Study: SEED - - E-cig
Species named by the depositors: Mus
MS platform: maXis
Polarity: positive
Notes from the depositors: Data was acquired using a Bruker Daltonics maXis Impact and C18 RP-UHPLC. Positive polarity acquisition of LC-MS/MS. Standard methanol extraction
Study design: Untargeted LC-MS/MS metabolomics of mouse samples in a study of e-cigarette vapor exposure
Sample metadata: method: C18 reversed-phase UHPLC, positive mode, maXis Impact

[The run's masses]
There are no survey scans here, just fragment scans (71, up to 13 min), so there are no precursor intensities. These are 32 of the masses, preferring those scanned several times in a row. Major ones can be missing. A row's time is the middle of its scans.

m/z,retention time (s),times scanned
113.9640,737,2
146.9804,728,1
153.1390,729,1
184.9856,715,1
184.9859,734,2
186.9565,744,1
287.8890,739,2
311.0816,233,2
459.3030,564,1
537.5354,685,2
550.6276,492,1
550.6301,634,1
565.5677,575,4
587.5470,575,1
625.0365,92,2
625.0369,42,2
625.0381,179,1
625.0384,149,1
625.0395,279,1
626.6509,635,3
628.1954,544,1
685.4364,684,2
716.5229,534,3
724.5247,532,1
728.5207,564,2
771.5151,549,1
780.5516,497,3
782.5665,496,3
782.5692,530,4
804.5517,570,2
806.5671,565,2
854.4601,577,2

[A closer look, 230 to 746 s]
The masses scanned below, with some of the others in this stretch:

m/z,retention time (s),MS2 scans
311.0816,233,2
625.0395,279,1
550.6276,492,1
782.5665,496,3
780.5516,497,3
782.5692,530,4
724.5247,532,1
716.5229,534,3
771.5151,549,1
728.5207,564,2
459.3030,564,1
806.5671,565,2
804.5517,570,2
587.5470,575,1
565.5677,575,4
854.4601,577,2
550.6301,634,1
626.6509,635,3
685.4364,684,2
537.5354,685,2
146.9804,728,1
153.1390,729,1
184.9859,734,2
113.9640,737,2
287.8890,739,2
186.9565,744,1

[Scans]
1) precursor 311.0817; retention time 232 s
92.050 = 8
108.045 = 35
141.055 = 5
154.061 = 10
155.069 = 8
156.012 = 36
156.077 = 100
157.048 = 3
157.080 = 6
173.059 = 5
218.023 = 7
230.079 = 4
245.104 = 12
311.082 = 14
Fragments: 245.104 C12H13N4O2+, 156.012 C6H6NO2S+, 155.069 C8H11O3+, 154.061 C6H8N3O2+, 108.045 C6H6NO+, 92.050 C6H6N+. Likely Sulfadimethoxine, COc1cc(NS(=O)(=O)c2ccc(N)cc2)nc(OC)n1 (C12H14N4O4S, [M+H]+). (p = 0.79). Likely class: Benzene and substituted derivatives.
Candidates for C12H14N4O4S [M+H]+, with the chance of each:
  Sulfadimethoxine, COc1cc(NS(=O)(=O)c2ccc(N)cc2)nc(OC)n1: 79%
  sulphamoprine, COc1cc(OC)nc(NS(=O)(=O)c2ccc(N)cc2)n1: 9%
  Sulfadoxine, COc1ncnc(NS(=O)(=O)c2ccc(N)cc2)c1OC: 5%
  other: 7%

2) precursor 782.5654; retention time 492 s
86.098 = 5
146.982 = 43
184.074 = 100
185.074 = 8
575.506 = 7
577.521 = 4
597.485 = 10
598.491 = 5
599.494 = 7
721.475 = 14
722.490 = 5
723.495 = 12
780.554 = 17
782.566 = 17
Tentative composition C44H81NO8P+. (p = 0.70) Likely class: Glycerophospholipids.

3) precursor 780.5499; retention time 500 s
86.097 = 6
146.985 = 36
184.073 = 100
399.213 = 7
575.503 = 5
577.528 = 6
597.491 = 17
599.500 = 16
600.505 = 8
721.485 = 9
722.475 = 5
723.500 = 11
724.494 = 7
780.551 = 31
Fragments: 722.475 C38H70NNaO8P+, 146.985 C4H4O4P+, 86.097 C5H12N+. Tentative composition C42H80NNaO8P+. (p = 0.62) Likely class: Glycerophospholipids.

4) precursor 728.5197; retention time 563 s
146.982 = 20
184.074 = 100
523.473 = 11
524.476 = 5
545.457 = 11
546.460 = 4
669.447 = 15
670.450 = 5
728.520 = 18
Assigned ions: 669.447 C37H66O8P+, 146.982 C4H4O4P+. Likely formula C40H74NO8P ([M+H]+, ion C40H75NO8P+). (p = 0.88) Likely class: Glycerophospholipids.

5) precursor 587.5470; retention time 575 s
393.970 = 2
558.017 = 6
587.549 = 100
Ion formula C36H72N2NaO2+; adduct and structure open. This ion alone may not settle the call.

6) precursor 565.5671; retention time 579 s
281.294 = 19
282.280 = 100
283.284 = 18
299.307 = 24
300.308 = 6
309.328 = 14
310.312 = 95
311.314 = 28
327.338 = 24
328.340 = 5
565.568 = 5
Fragments: 327.338 C20H43N2O+, 310.312 C20H40NO+, 282.280 C18H36NO+, 281.294 C18H37N2+. [M+H]+ of C36H72N2O2; probably N-[2-(hexadecanoylamino)ethyl]octadecanamide, CCCCCCCCCCCCCCCCCC(=O)NCCNC(=O)CCCCCCCCCCCCCCC or a near isomer. (p = 0.73) Likely class: Fatty Acyls.

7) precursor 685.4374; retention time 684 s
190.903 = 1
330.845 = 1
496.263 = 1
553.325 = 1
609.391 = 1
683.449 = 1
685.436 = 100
Tentative composition C42H63NaO4P+. This ion alone may not settle the call.

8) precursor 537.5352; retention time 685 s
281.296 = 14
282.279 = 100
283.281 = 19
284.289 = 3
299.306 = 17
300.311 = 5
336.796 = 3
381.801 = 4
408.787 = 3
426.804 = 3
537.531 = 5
[M+H]+ of C34H68N2O2; a weak lead is N-[2-(hexadecanoylamino)ethyl]hexadecanamide, CCCCCCCCCCCCCCCC(=O)NCCNC(=O)CCCCCCCCCCCCCCC or something close to it. (p = 0.67) Likely class: Fatty Acyls. This scan alone may not settle the call.

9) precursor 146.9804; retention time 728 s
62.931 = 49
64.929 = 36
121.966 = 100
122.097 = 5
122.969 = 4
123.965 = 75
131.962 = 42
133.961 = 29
Reads as inorganic or metal-containing ion. (p = 0.80)

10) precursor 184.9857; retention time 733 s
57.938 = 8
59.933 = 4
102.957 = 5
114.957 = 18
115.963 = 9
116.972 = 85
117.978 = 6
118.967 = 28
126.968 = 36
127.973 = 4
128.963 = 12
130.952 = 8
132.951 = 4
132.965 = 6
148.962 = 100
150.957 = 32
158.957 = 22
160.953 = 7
Reads as inorganic or metal-containing ion. (p = 0.80)

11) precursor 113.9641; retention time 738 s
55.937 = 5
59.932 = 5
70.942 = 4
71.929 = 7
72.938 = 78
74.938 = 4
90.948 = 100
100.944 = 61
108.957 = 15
Reads as inorganic or metal-containing ion. (p = 0.80)

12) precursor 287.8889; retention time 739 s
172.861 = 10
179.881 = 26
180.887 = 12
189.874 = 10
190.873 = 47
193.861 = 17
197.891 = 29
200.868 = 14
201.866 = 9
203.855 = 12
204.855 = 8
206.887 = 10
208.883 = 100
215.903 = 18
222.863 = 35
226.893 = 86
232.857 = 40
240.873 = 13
Reads as inorganic or metal-containing ion. (p = 0.80)

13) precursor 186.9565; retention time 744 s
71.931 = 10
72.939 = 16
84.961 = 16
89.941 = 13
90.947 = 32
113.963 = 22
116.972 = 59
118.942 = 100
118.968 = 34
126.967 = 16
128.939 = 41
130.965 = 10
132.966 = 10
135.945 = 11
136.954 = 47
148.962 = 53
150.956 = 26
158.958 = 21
Reads as inorganic or metal-containing ion. (p = 0.80)

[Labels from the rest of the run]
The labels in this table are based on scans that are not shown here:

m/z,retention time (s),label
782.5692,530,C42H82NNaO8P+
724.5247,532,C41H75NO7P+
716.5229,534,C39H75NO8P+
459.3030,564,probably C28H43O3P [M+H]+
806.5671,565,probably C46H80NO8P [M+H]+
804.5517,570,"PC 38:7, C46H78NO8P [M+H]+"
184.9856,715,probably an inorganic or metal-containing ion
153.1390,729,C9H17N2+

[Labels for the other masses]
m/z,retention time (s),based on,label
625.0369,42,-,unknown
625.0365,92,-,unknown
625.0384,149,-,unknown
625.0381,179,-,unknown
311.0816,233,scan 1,"likely Sulfadimethoxine, C12H14N4O4S [M+H]+, often an added standard"
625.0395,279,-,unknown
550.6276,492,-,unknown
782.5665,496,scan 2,tentatively C44H81NO8P+
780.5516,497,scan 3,tentatively C42H80NNaO8P+
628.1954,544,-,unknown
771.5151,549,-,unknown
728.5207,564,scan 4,probably C40H74NO8P [M+H]+
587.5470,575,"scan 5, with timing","probably [M+Na]+ of the molecule that gives 565.5677 (likely N-[2-(hexadecanoylamino)ethyl]octadecanamide or an isomer), usually a lab contaminant"
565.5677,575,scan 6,"likely N-[2-(hexadecanoylamino)ethyl]octadecanamide or an isomer, C36H72N2O2 [M+H]+, usually a lab contaminant"
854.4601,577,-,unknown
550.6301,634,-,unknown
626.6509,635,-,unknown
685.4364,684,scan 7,tentatively C42H63NaO4P+
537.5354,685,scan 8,"tentatively N-[2-(hexadecanoylamino)ethyl]hexadecanamide or an isomer, C34H68N2O2 [M+H]+, usually a lab contaminant"
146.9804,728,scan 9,probably an inorganic or metal-containing ion
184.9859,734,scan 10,probably an inorganic or metal-containing ion
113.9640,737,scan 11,probably an inorganic or metal-containing ion
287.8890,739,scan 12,probably an inorganic or metal-containing ion
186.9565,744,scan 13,probably an inorganic or metal-containing ion

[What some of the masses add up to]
- At 575 s, 2 masses probably come from one molecule, likely N-[2-(hexadecanoylamino)ethyl]octadecanamide or an isomer (C36H72N2O2), usually a lab contaminant: 565.5677 [M+H]+ and 587.5470 [M+Na]+.